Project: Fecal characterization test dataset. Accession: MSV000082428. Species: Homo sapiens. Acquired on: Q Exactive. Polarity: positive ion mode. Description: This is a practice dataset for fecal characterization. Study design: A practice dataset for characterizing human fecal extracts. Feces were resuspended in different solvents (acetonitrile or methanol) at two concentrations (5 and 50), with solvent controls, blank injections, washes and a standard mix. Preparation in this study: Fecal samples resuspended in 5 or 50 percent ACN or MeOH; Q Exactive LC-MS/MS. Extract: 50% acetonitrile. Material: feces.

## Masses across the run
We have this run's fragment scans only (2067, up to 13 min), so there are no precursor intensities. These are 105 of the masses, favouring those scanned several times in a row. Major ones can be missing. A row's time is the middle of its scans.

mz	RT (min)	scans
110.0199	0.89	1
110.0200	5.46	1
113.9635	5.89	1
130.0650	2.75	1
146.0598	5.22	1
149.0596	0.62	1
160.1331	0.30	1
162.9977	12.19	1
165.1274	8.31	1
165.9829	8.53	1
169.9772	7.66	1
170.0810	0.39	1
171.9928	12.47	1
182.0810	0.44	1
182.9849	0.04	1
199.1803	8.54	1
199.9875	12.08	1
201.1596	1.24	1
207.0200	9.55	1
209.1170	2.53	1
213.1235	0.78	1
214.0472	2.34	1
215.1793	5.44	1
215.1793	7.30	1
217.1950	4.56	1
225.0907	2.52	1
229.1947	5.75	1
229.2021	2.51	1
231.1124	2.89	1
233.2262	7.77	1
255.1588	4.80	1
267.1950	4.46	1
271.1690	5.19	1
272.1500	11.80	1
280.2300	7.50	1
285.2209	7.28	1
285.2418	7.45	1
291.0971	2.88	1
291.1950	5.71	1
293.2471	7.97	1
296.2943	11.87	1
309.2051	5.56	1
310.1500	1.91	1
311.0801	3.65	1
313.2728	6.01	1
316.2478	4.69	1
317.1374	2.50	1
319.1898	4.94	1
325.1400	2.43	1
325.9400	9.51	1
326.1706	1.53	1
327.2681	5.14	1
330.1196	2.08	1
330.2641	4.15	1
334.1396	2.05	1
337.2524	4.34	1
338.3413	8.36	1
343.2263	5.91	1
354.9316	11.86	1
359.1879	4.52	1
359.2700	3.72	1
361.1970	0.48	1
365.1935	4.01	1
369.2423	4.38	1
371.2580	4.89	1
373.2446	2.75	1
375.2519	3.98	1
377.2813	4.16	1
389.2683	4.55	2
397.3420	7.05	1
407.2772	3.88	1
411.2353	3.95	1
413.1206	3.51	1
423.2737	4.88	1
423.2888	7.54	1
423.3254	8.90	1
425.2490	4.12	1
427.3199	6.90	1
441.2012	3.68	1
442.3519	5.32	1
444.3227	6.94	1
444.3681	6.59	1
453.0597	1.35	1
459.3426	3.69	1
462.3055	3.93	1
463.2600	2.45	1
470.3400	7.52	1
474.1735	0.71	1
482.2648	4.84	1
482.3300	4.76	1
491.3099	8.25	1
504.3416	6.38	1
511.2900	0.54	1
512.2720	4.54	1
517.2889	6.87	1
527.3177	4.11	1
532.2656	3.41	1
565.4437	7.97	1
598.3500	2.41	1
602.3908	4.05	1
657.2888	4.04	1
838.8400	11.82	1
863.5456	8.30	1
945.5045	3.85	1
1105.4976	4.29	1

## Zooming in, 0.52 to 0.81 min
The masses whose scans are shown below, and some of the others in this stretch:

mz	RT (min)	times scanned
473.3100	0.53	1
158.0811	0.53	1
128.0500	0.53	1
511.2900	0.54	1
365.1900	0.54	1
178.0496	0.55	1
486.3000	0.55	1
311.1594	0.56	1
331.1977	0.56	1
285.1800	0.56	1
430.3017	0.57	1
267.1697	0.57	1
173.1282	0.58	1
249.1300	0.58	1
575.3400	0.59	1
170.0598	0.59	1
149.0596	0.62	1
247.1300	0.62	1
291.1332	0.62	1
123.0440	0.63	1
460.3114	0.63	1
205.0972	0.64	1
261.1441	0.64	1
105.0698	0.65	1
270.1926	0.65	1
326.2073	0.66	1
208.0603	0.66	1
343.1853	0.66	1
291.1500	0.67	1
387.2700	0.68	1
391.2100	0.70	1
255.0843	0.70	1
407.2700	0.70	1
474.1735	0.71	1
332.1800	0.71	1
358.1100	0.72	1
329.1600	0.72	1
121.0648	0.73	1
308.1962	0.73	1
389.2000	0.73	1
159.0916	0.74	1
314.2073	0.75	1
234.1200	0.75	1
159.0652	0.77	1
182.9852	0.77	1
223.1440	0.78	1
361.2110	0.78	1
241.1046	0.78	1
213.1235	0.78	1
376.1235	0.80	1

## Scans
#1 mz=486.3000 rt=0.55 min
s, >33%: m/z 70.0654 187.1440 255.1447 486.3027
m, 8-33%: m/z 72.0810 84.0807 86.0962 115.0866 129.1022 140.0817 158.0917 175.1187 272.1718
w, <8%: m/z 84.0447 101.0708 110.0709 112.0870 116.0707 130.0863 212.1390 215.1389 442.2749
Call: Assigned ions: 255.1447 C11H19N4O3+, 187.1440 C9H19N2O2+, 70.0654 C4H8N+. C21H40N7O6+; most likely C21H39N7O6 as [M+H]+. No structure assigned. Class: Polypeptides.

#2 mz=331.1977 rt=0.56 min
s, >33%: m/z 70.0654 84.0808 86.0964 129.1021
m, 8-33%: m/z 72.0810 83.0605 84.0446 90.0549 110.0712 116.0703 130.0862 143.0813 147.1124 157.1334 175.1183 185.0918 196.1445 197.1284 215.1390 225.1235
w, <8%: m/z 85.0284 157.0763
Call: Assigned ions: 86.0964 C5H12N+, 70.0654 C4H8N+. C14H27N4O5+; most likely C14H26N4O5 as [M+H]+. No structure assigned.
Chance of each structure for C14H26N4O5 [M+H]+: Leu-Gln-Ala, CC(C)CC(N)C(=O)NC(CCC(N)=O)C(=O)NC(C)C(=O)O (16%); Ile-Gln-Ala, CCC(C)C(N)C(=O)NC(CCC(N)=O)C(=O)NC(C)C(=O)O (6%); not listed (78%)

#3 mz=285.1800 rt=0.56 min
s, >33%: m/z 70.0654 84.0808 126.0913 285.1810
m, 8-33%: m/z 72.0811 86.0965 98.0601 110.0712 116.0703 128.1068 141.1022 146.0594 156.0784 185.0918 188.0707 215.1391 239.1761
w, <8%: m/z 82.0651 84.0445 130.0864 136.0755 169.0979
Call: Assigned ions: 126.0913 C7H12NO+, 86.0965 C5H12N+, 84.0808 C5H10N+, 70.0654 C4H8N+. C14H25N2O4+; most likely C14H24N2O4 as [M+H]+. No structure assigned.
Chance of each structure for C14H24N2O4 [M+H]+: CCC(C)C(NC(=O)C1CCCN(C(C)=O)C1)C(=O)O (14%); not listed (86%)

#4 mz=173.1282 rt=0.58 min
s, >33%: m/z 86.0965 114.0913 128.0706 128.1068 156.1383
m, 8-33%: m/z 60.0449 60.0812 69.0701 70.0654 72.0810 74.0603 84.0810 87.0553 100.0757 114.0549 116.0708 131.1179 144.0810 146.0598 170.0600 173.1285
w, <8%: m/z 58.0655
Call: Fragments: 128.1068 C7H14NO+, 128.0706 C6H10NO2+, 114.0913 C6H12NO+, 87.0553 C3H7N2O+, 86.0965 C5H12N+, 72.0810 C4H10N+. Composition C8H17N2O2+; not identified further. Possibly formed in the source.

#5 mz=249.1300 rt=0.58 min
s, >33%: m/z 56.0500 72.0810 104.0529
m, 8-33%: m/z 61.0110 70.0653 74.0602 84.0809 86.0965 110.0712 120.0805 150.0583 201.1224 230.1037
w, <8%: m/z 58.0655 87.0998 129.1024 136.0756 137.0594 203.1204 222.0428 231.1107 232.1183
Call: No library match. Formula: undetermined. Low-mass fragments fit 120.0805 C8H10N+.

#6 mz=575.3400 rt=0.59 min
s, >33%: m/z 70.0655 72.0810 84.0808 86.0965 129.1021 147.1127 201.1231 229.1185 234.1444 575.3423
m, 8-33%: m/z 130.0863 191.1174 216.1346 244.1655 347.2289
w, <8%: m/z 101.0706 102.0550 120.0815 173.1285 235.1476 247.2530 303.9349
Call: Assigned product ions: 229.1185 C10H17N2O4+, 201.1231 C9H17N2O3+, 129.1021 C6H13N2O+, 86.0965 C5H12N+. C25H47N6O9+; most likely C25H46N6O9 as [M+H]+. No structure assigned. Class: Carboxylic acids and derivatives.
Chance of each structure for C25H46N6O9 [M+H]+: CCC(C)C(NC(=O)C(CCC(=O)O)NC(=O)C(N)C(C)C)C(=O)NC(CO)C(=O)NC(CCCCN)C(=O)O (in silico) (13%); not listed (87%)

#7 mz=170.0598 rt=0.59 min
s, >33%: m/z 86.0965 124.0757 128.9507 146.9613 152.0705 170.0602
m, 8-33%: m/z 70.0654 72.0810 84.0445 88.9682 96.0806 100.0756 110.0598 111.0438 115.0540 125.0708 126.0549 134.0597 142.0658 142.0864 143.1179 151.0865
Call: Peaks explained: 142.0658 C10H8N+, 115.0540 C9H7+. Composition C11H8NO+; not identified further. Some main peaks are unassigned, so the spectrum may be mixed.

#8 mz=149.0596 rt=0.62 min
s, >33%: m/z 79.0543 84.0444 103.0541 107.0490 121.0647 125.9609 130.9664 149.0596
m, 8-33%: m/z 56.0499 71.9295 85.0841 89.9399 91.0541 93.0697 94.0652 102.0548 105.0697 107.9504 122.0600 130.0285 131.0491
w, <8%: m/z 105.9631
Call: Peaks explained: 121.0647 C8H9O+, 107.0490 C7H7O+, 103.0541 C8H7+, 79.0543 C6H7+. C9H9O2+; most likely C9H8O2 as [M+H]+. No structure assigned.

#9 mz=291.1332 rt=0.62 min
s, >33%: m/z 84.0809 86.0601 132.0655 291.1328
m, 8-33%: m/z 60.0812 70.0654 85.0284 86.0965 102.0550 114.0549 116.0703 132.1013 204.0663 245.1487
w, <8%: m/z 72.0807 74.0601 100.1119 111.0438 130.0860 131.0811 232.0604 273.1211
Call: Composition C15H19N2O4+; not identified further.
Chance of each structure: 2-(butanoylamino)-3-(5-hydroxy-1H-indol-3-yl)propanoic acid, CCCC(=O)NC(Cc1c[nH]c2ccc(O)cc12)C(=O)O as [M+H]+ (7%); C[N+](C)(C)CC(O)CC(=O)N1C(=O)c2ccccc2C1=O as [M]+ (in silico) (6%); not listed (87%)

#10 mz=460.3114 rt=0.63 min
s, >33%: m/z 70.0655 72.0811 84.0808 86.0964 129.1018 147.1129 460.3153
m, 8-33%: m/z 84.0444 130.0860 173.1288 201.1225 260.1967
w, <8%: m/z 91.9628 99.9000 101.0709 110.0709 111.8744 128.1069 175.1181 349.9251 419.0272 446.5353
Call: Assigned product ions: 147.1129 C6H15N2O2+, 129.1018 C6H13N2O+, 86.0964 C5H12N+, 84.0808 C5H10N+, 72.0811 C4H10N+, 70.0655 C4H8N+. C21H42N5O6+; most likely C21H41N5O6 as [M+H]+. No structure assigned. Class: Polypeptides.

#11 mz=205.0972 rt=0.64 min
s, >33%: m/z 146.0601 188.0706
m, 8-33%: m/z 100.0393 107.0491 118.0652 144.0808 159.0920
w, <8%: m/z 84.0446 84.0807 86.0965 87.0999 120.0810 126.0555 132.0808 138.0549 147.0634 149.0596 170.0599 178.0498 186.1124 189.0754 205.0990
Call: Assigned ions: 188.0706 C11H10NO2+, 159.0920 C10H11N2+, 146.0601 C9H8NO+, 144.0808 C10H10N+, 132.0808 C9H10N+, 118.0652 C8H8N+. Tentative: Tryptophan (C11H12N2O2, [M+H]+), NC(Cc1c[nH]c2ccccc12)C(=O)O, or a close isomer. The isomer O=C(O)CNCc1c[nH]c2ccccc12 fits about as well. Compound class: Indoles and derivatives.

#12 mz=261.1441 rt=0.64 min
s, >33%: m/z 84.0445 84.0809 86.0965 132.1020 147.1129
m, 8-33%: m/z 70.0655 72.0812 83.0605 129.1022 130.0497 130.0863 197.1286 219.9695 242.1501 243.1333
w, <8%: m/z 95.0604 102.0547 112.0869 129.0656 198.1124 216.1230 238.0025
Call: Assigned product ions: 132.1020 C6H14NO2+, 86.0965 C5H12N+, 84.0809 C5H10N+, 84.0445 C4H6NO+. C11H21N2O5+; most likely C11H20N2O5 as [M+H]+. No structure assigned. Class: Carboxylic acids and derivatives.
Chance of each structure for C11H20N2O5 [M+H]+: Glu-Leu, CC(C)CC(NC(=O)C(N)CCC(=O)O)C(=O)O (18%); glutamylisoleucine, CCC(C)C(NC(=O)C(N)CCC(=O)O)C(=O)O (10%); not listed (72%)

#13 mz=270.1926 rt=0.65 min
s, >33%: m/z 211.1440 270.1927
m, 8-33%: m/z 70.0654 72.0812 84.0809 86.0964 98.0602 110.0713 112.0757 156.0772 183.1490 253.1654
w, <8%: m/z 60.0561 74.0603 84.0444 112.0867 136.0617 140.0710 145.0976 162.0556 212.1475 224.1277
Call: Peaks explained: 211.1440 C11H19N2O2+, 183.1490 C10H19N2O+, 112.0757 C6H10NO+, 110.0713 C5H8N3+. C12H24N5O2+; most likely C12H23N5O2 as [M+H]+. No structure assigned. Class: Carboxylic acids and derivatives.
Chance of each structure for C12H23N5O2 [M+H]+: cyclo(L-Leu-Arg), CC(C)CC1NC(=O)C(CCCNC(=N)N)NC1=O (19%); CCC(C)C1NC(=O)C(CCCNC(=N)N)NC1=O (in silico) (7%); not listed (74%)

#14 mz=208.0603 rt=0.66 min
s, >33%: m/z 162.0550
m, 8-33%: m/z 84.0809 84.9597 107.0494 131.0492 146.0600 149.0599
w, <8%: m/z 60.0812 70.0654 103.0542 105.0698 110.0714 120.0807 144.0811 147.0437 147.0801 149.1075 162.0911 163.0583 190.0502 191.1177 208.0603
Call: Fragment formulas: 162.0550 C9H8NO2+, 131.0492 C9H7O+. C10H10NO4+; most likely C10H9NO4 as [M+H]+. No structure assigned.
Chance of each structure for C10H9NO4 [M+H]+: 2-(5,6-dihydroxy-1H-indol-3-yl)acetic acid, O=C(O)Cc1c[nH]c2cc(O)c(O)cc12 (6%); 6,7-dihydro-5H-[1,3]dioxolo[4,5-f]indole-6-carboxylic acid, O=C(O)C1Cc2cc3c(cc2N1)OCO3 (4%); 6,8-dihydroxy-3,4-dihydroisoquinoline-3-carboxylic acid, O=C(O)C1Cc2cc(O)cc(O)c2C=N1 (3%); not listed (87%)

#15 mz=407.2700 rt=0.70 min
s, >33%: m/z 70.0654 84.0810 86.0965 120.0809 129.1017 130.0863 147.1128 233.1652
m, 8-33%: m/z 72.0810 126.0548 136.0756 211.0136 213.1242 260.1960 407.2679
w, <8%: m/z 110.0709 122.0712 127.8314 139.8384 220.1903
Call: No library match. Tentative formulas, best first: C26H35N2O2+, score 0.20. Low-mass fragments fit 147.1128 C6H15N2O2+, 130.0863 C6H12NO2+, 120.0809 C8H10N+, 86.0965 C5H12N+, 84.0810 C5H10N+.

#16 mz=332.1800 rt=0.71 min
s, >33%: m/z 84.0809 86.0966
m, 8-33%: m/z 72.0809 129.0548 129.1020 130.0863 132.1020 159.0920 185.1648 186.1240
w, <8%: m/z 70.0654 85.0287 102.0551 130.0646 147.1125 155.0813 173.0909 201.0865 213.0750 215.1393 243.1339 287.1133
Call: Assigned ions: 86.0966 C5H12N+, 84.0809 C5H10N+, 72.0809 C4H10N+. C14H26N3O6+; most likely C14H25N3O6 as [M+H]+. No structure assigned.
Chance of each structure for C14H25N3O6 [M+H]+: Glu-Ala-Leu, CC(C)CC(NC(=O)C(C)NC(=O)C(N)CCC(=O)O)C(=O)O (17%); Glu-Ala-Ile, CCC(C)C(NC(=O)C(C)NC(=O)C(N)CCC(=O)O)C(=O)O (12%); not listed (71%)

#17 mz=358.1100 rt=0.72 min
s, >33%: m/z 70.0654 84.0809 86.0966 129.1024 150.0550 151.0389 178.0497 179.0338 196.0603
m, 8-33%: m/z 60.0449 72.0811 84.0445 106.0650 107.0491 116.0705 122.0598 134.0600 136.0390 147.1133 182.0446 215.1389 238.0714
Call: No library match. Formula: undetermined. Low-mass fragments fit 129.1024 C6H13N2O+, 86.0966 C5H12N+, 84.0809 C5H10N+, 72.0811 C4H10N+, 70.0654 C4H8N+.

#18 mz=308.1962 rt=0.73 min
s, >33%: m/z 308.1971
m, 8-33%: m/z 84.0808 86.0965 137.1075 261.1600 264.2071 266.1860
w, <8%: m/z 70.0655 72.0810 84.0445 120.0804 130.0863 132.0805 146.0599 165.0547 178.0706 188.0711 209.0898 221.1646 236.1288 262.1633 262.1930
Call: Tentative composition C16H26N3O3+. This scan alone may not settle the call.

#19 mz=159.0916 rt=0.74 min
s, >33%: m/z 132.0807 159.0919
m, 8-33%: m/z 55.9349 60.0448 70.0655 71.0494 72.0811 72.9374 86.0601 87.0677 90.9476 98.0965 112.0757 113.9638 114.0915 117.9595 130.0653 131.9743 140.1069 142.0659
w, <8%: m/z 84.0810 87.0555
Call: Fragment formulas: 142.0659 C10H8N+, 132.0807 C9H10N+, 130.0653 C9H8N+, 70.0655 C4H8N+. C10H11N2+; most likely C10H10N2 as [M+H]+. No structure assigned.

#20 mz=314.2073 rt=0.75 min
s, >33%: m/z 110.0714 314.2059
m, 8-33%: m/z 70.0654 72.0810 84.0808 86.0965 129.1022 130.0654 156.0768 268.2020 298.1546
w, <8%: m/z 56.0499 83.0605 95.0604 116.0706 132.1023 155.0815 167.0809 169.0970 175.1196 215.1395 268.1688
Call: Fragment formulas: 268.2020 C14H26N3O2+, 110.0714 C5H8N3+. Composition C15H28N3O4+; not identified further.

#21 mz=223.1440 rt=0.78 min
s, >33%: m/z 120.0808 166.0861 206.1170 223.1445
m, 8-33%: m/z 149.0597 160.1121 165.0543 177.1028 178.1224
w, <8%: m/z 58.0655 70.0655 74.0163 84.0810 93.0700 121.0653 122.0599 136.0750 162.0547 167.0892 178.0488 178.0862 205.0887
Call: Peaks explained: 206.1170 C12H16NO2+, 178.1224 C11H16NO+, 177.1028 C10H13N2O+, 166.0861 C9H12NO2+, 149.0597 C9H9O2+, 120.0808 C8H10N+. Tentative composition C12H19N2O2+.

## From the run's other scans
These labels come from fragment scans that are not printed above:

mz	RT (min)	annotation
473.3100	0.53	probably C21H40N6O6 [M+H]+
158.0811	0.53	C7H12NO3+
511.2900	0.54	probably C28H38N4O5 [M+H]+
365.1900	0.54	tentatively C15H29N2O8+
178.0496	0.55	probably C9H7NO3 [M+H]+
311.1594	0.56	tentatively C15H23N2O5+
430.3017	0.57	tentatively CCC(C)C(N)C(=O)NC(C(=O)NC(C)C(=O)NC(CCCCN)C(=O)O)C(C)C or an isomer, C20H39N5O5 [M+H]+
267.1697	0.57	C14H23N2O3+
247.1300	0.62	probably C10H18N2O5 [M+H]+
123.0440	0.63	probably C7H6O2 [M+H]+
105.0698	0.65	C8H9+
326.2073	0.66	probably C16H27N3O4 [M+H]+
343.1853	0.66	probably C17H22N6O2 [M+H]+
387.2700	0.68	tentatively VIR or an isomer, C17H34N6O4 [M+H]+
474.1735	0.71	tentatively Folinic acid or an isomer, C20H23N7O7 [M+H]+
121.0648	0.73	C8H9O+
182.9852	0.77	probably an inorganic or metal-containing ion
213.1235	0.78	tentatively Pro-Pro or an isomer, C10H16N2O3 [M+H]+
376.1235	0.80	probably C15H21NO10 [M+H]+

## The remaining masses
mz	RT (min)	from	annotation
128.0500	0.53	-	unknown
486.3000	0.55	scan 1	probably C21H39N7O6 [M+H]+
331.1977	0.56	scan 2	probably C14H26N4O5 [M+H]+
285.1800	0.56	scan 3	probably C14H24N2O4 [M+H]+
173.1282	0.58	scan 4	C8H17N2O2+
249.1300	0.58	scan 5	unknown
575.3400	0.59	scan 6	probably C25H46N6O9 [M+H]+
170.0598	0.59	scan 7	probably C11H8NO+ (the spectrum may be mixed)
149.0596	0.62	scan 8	probably C9H8O2 [M+H]+
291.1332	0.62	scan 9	C15H19N2O4+
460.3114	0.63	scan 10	probably C21H41N5O6 [M+H]+
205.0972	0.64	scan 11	tentatively Tryptophan or an isomer, C11H12N2O2 [M+H]+
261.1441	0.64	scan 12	probably C11H20N2O5 [M+H]+
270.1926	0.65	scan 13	probably C12H23N5O2 [M+H]+
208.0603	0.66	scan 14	probably C10H9NO4 [M+H]+
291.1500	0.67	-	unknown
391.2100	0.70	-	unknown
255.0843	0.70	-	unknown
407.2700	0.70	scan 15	unknown
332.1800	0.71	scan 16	probably C14H25N3O6 [M+H]+
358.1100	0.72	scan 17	unknown
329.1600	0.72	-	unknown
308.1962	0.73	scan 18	tentatively C16H26N3O3+
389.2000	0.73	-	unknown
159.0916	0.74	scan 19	probably C10H10N2 [M+H]+
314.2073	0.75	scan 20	C15H28N3O4+
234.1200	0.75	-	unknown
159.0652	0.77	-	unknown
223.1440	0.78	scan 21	tentatively C12H19N2O2+
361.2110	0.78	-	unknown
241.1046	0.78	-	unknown